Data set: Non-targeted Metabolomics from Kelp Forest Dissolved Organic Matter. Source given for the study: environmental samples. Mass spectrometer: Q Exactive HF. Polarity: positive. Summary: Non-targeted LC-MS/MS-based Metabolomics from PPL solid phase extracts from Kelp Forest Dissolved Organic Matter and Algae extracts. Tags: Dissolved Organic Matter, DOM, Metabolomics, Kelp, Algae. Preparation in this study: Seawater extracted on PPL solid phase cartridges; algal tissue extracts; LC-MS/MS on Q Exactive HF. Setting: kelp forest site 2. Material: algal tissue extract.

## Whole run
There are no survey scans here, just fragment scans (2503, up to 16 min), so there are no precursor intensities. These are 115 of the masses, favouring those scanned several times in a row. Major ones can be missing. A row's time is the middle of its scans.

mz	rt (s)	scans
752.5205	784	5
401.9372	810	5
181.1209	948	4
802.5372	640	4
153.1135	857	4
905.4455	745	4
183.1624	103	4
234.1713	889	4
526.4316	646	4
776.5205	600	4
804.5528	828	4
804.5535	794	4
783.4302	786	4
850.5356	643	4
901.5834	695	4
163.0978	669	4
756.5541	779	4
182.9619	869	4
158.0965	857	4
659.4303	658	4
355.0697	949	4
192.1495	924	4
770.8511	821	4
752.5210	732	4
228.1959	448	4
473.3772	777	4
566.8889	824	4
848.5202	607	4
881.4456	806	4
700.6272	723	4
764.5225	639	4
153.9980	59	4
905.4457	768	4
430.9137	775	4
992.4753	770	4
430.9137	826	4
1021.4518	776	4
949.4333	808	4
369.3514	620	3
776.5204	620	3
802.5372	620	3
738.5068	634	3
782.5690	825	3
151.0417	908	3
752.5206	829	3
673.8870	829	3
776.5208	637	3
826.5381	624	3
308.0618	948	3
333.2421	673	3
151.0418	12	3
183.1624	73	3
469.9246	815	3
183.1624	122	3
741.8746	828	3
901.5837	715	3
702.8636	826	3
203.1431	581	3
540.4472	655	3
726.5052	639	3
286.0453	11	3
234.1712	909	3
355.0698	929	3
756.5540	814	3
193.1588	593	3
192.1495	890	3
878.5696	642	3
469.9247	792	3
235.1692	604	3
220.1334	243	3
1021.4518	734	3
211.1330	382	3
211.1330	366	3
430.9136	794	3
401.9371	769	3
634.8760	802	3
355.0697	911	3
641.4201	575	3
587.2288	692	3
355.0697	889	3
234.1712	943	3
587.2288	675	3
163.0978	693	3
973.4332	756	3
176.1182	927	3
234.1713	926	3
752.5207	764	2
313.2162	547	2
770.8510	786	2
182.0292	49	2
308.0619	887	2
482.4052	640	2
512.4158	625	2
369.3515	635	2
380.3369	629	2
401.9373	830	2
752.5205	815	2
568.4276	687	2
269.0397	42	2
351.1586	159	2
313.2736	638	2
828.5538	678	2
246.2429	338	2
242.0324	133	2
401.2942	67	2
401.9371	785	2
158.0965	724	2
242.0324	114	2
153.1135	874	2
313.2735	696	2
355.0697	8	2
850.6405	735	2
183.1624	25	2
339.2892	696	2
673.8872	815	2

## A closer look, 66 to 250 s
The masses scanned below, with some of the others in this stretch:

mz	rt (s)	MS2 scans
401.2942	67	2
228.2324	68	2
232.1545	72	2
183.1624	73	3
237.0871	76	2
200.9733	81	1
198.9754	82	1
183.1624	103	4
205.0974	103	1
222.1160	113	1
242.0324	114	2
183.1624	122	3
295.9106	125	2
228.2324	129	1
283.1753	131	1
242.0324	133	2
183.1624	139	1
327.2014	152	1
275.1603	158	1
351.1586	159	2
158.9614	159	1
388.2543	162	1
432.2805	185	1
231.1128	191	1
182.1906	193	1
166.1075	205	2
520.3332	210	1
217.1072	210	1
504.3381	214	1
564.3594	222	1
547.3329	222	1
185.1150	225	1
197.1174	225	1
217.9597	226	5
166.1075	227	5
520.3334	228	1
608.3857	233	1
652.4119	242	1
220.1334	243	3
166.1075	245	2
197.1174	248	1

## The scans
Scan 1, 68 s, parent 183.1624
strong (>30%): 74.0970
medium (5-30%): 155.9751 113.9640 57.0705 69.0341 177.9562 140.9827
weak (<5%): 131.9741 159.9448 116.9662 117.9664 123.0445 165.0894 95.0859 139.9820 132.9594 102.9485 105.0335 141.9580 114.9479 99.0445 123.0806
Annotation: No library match. No confident formula. Small ions: 74.0970 C4H12N+.

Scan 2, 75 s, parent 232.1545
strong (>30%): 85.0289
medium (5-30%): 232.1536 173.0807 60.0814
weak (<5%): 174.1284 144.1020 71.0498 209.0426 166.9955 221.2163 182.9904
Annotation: CAR 4:0, C11H22NO4, [M]+ (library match). (acylcarnitine).
Fragment ions:
  232.1536: precursor
  173.0807: C8H13O4+ (C3H9N lost)
  144.1020: C7H14NO2+ (C4H8O2 lost)
  85.0289: C4H5O2+
  71.0498: C4H7O+
  60.0814: C3H10N+

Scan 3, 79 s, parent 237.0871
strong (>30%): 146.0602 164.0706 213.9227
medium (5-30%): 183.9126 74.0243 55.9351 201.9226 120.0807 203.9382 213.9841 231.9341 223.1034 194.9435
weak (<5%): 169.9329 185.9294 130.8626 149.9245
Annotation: Tentative composition C11H13N2O4+.
Chance of each structure for C11H12N2O4 [M+H]+:
  3-(3-hydroxy-2-oxo-2,3-dihydro-1H-indol-3-yl)-alanine, NC(CC1(O)C(=O)Nc2ccccc21)C(=O)O: 35%
  2-amino-3-[(3S)-3-hydroperoxyindol-3-yl]propanoic acid, NC(CC1(OO)C=Nc2ccccc21)C(=O)O: 4%
  none of these: 61%
Fragment ions:
  164.0706: C9H10NO2+ (C2H3NO2 lost)
  146.0602: C9H8NO+ (C2H5NO3 lost)
  120.0807: C8H10N+
  74.0243: C2H4NO2+

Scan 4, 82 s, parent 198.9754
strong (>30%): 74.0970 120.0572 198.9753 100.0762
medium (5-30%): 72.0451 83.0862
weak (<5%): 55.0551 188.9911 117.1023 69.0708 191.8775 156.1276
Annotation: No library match. No confident formula.

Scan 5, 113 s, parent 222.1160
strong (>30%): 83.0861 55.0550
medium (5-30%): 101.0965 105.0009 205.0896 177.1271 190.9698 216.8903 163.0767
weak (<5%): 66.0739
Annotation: Ion formula C9H20NO3S+; adduct and structure open.
Fragment ions:
  205.0896: C9H17O3S+ (NH3 lost)
  105.0009: C3H5O2S+
  101.0965: C6H13O+
  83.0861: C6H11+
  55.0550: C4H7+

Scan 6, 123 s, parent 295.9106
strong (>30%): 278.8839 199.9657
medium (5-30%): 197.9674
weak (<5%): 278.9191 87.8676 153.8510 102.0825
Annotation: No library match. No confident formula. Losses from the precursor: NH3 to 278.8839.

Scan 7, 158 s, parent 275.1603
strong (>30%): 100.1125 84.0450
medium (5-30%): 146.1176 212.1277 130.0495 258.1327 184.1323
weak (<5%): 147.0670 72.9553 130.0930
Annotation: Likely formula C12H22N2O5 ([M+H]+, ion C12H23N2O5+). Likely class: Carboxylic acids and derivatives.
Chance of each structure for C12H22N2O5 [M+H]+:
  CCCCCC(NC(=O)CCC(N)C(=O)O)C(=O)O (in silico): 11%
  none of these: 89%
Fragment ions:
  146.1176: C7H16NO2+
  130.0495: C5H8NO3+
  100.1125: C6H14N+
  84.0450: C4H6NO+

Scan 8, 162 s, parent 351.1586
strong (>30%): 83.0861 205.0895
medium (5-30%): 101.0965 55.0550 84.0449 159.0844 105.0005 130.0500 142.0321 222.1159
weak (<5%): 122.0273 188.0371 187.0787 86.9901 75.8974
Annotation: Likely formula C14H26N2O6S ([M+H]+, ion C14H27N2O6S+). Likely class: Carboxylic acids and derivatives.
Fragment ions:
  222.1159: C9H20NO3S+
  205.0895: C9H17O3S+
  159.0844: C8H15OS+
  142.0321: C6H8NOS+
  130.0500: C5H8NO3+
  105.0005: C3H5O2S+
  101.0965: C6H13O+
  84.0449: C4H6NO+
  83.0861: C6H11+
  55.0550: C4H7+

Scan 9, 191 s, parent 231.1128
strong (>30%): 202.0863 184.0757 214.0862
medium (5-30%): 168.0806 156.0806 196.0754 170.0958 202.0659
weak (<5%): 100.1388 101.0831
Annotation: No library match. Tentative formulas, best first: C13H15N2O2+, score 0.91. Top candidate: [M+H]+ of C13H14N2O2. Assuming C13H15N2O2+: peaks explained: 214.0862 C13H12NO2+, 202.0863 C12H12NO2+, 196.0754 C13H10NO+, 184.0757 C12H10NO+, 168.0806 C12H10N+, 156.0806 C11H10N+. Losses from the precursor: NH3 to 214.0862, C2H5NO2 to 156.0806.

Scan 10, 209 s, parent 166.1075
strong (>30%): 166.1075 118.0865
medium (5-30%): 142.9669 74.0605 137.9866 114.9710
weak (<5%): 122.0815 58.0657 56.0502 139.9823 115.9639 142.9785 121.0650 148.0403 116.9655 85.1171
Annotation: Ion formula C6H16NO4+; adduct and structure open.
Chance of each structure for C6H15NO4 [M+H]+:
  2-hydroxy-N,N-bis(2-hydroxyethyl)ethanamine oxide, [O-][N+](CCO)(CCO)CCO: 45%
  none of these: 55%
Fragment ions:
  166.1075: precursor
  122.0815: C4H12NO3+ (C2H4O lost)
  118.0865: C5H12NO2+ (CH4O2 lost)
  74.0605: C3H8NO+ (C3H8O3 lost)
  58.0657: C3H8N+
  56.0502: C3H6N+

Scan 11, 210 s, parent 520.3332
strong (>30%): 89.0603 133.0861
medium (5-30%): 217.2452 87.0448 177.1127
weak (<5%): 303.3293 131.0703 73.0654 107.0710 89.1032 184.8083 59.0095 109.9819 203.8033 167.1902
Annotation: Level 3: C22H46O12 | [M+NH4]+ | undecaethylene glycol or isomer | C(COCCO)OCCOCCOCCOCCOCCOCCOCCOCCOCCO. (Organic oxygen compounds > Organooxygen compounds).
Fragment ions:
  177.1127: C8H17O4+
  133.0861: C6H13O3+
  131.0703: C6H11O3+
  89.0603: C4H9O2+
  87.0448: C4H7O2+
  73.0654: C4H9O+

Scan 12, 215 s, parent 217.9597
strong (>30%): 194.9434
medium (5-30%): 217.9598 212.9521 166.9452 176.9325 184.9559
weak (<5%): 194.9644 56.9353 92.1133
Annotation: Reads as inorganic or metal-containing ion.

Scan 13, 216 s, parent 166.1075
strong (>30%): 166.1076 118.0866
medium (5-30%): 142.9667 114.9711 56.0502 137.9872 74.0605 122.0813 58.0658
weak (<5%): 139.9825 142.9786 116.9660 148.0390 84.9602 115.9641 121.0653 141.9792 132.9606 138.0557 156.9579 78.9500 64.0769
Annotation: Ion formula C6H16NO4+; adduct and structure open.
Chance of each structure for C6H15NO4 [M+H]+:
  2-hydroxy-N,N-bis(2-hydroxyethyl)ethanamine oxide, [O-][N+](CCO)(CCO)CCO: 45%
  none of these: 55%
Fragment ions:
  166.1076: precursor
  122.0813: C4H12NO3+ (C2H4O lost)
  118.0866: C5H12NO2+ (CH4O2 lost)
  74.0605: C3H8NO+ (C3H8O3 lost)
  58.0658: C3H8N+
  56.0502: C3H6N+

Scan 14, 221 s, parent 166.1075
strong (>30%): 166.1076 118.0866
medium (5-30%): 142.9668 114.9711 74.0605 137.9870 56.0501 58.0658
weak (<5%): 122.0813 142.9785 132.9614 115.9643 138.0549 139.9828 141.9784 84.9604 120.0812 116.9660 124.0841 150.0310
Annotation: Ion formula C6H16NO4+; adduct and structure open.
Chance of each structure for C6H15NO4 [M+H]+:
  2-hydroxy-N,N-bis(2-hydroxyethyl)ethanamine oxide, [O-][N+](CCO)(CCO)CCO: 45%
  none of these: 55%
Fragment ions:
  166.1076: precursor
  122.0813: C4H12NO3+ (C2H4O lost)
  118.0866: C5H12NO2+ (CH4O2 lost)
  74.0605: C3H8NO+ (C3H8O3 lost)
  58.0658: C3H8N+
  56.0501: C3H6N+

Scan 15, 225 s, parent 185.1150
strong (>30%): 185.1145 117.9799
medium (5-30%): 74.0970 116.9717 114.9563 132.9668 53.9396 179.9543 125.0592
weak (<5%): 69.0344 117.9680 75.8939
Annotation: Reads as inorganic or metal-containing ion.

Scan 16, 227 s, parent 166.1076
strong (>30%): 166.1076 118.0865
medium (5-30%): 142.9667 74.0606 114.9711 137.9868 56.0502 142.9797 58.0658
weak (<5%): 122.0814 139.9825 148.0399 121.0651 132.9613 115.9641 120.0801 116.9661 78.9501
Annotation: Ion formula C6H16NO4+; adduct and structure open.
Chance of each structure for C6H15NO4 [M+H]+:
  2-hydroxy-N,N-bis(2-hydroxyethyl)ethanamine oxide, [O-][N+](CCO)(CCO)CCO: 45%
  none of these: 55%
Fragment ions:
  166.1076: precursor
  122.0814: C4H12NO3+ (C2H4O lost)
  118.0865: C5H12NO2+ (CH4O2 lost)
  74.0606: C3H8NO+ (C3H8O3 lost)
  58.0658: C3H8N+
  56.0502: C3H6N+

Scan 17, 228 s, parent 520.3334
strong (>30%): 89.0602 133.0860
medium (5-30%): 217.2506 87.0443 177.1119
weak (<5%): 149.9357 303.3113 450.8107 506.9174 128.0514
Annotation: undecaethylene glycol, OCCOCCOCCOCCOCCOCCOCCOCCOCCOCCOCCO; C22H46O12, [M+NH4]+. No standard was run. Likely class: Organooxygen compounds.
Chance of each structure for C22H46O12 [M+NH4]+:
  undecaethylene glycol, OCCOCCOCCOCCOCCOCCOCCOCCOCCOCCOCCO: 94%
  none of these: 6%
Fragment ions:
  177.1119: C8H17O4+
  133.0860: C6H13O3+
  89.0602: C4H9O2+
  87.0443: C4H7O2+

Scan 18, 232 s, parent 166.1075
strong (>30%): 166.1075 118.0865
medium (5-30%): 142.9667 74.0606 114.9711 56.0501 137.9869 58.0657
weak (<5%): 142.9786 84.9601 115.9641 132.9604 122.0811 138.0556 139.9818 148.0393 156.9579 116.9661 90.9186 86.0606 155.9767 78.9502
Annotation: Ion formula C6H16NO4+; adduct and structure open.
Chance of each structure for C6H15NO4 [M+H]+:
  2-hydroxy-N,N-bis(2-hydroxyethyl)ethanamine oxide, [O-][N+](CCO)(CCO)CCO: 45%
  none of these: 55%
Fragment ions:
  166.1075: precursor
  122.0811: C4H12NO3+ (C2H4O lost)
  118.0865: C5H12NO2+ (CH4O2 lost)
  74.0606: C3H8NO+ (C3H8O3 lost)
  58.0657: C3H8N+
  56.0501: C3H6N+

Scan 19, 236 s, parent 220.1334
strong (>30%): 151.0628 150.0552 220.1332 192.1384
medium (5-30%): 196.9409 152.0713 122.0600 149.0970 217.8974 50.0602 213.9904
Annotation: Ion formula C13H18NO2+; adduct and structure open.
Fragment ions:
  220.1332: precursor
  192.1384: C12H18NO+ (CO lost)
  152.0713: C8H10NO2+ (C5H8 lost)
  151.0628: C8H9NO2+•
  150.0552: C8H8NO2+ (C5H10 lost)
  149.0970: C10H13O+ (C3H5NO lost)
  122.0600: C7H8NO+ (C6H10O lost)

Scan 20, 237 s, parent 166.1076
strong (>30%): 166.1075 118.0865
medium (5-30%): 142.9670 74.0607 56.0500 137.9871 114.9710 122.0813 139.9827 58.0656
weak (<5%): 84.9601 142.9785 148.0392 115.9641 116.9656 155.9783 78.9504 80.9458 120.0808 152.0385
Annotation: Ion formula C6H16NO4+; adduct and structure open.
Chance of each structure for C6H15NO4 [M+H]+:
  2-hydroxy-N,N-bis(2-hydroxyethyl)ethanamine oxide, [O-][N+](CCO)(CCO)CCO: 45%
  none of these: 55%
Fragment ions:
  166.1075: precursor
  122.0813: C4H12NO3+ (C2H4O lost)
  118.0865: C5H12NO2+ (CH4O2 lost)
  74.0607: C3H8NO+ (C3H8O3 lost)
  58.0656: C3H8N+
  56.0500: C3H6N+

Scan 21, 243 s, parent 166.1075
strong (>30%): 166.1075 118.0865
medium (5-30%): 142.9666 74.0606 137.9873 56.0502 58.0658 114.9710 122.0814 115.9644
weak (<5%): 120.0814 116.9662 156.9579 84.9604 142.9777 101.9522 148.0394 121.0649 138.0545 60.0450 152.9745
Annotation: Ion formula C6H16NO4+; adduct and structure open.
Chance of each structure for C6H15NO4 [M+H]+:
  2-hydroxy-N,N-bis(2-hydroxyethyl)ethanamine oxide, [O-][N+](CCO)(CCO)CCO: 45%
  none of these: 55%
Fragment ions:
  166.1075: precursor
  122.0814: C4H12NO3+ (C2H4O lost)
  118.0865: C5H12NO2+ (CH4O2 lost)
  74.0606: C3H8NO+ (C3H8O3 lost)
  58.0658: C3H8N+
  56.0502: C3H6N+

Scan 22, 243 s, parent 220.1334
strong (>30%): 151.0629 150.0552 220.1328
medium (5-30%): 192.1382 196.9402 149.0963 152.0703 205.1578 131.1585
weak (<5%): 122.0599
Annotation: Ion formula C13H18NO2+; adduct and structure open.
Fragment ions:
  220.1328: precursor
  192.1382: C12H18NO+ (CO lost)
  152.0703: C8H10NO2+ (C5H8 lost)
  151.0629: C8H9NO2+•
  150.0552: C8H8NO2+ (C5H10 lost)
  149.0963: C10H13O+ (C3H5NO lost)
  122.0599: C7H8NO+ (C6H10O lost)

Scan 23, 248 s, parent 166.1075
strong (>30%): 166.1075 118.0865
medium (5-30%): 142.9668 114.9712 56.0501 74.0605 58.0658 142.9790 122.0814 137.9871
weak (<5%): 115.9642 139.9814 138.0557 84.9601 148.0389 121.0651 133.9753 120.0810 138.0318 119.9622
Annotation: Ion formula C6H16NO4+; adduct and structure open.
Chance of each structure for C6H15NO4 [M+H]+:
  2-hydroxy-N,N-bis(2-hydroxyethyl)ethanamine oxide, [O-][N+](CCO)(CCO)CCO: 45%
  none of these: 55%
Fragment ions:
  166.1075: precursor
  122.0814: C4H12NO3+ (C2H4O lost)
  118.0865: C5H12NO2+ (CH4O2 lost)
  74.0605: C3H8NO+ (C3H8O3 lost)
  58.0658: C3H8N+
  56.0501: C3H6N+

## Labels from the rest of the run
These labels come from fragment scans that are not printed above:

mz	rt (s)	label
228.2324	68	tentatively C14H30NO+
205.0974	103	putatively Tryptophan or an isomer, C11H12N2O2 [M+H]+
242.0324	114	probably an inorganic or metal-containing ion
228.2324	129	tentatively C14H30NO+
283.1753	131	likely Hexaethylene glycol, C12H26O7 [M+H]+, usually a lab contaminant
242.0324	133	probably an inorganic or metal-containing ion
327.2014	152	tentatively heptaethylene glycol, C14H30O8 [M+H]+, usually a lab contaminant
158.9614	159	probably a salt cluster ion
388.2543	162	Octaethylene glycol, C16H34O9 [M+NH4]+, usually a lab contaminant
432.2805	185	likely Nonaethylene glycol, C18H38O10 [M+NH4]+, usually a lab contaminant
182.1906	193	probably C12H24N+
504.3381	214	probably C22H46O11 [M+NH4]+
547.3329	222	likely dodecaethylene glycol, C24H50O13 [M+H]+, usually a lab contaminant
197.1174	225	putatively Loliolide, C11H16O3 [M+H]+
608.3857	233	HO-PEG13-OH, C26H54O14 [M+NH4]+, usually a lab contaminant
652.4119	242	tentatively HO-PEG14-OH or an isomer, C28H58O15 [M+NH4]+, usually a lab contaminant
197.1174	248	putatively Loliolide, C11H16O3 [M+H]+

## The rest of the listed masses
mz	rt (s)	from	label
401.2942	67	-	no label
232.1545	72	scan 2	putatively CAR 4:0, C11H22NO4 [M]+
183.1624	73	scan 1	no label
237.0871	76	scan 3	tentatively C11H13N2O4+
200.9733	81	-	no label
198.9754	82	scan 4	no label
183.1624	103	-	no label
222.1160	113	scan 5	C9H20NO3S+
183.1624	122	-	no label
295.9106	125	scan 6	no label
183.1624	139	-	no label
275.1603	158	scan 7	probably C12H22N2O5 [M+H]+
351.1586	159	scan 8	probably C14H26N2O6S [M+H]+
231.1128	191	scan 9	no label
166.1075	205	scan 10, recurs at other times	C6H16NO4+ (perhaps background, or a peak's tail)
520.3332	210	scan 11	tentatively undecaethylene glycol or an isomer, C22H46O12 [M+NH4]+, usually a lab contaminant
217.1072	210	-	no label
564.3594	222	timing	probably [M+NH4]+ of the molecule that gives 547.3329 (likely dodecaethylene glycol), usually a lab contaminant
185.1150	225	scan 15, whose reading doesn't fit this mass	no label
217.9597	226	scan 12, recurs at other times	probably an inorganic or metal-containing ion (perhaps background, or a peak's tail)
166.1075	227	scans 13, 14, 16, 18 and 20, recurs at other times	C6H16NO4+ (perhaps background, or a peak's tail)
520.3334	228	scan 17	undecaethylene glycol, C22H46O12 [M+NH4]+, usually a lab contaminant
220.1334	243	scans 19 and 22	C13H18NO2+
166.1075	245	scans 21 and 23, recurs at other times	C6H16NO4+ (perhaps background, or a peak's tail)

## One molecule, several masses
- At 222 s, 2 masses probably come from one molecule, likely dodecaethylene glycol (C24H50O13), usually a lab contaminant: 547.3329 [M+H]+ and 564.3594 [M+NH4]+.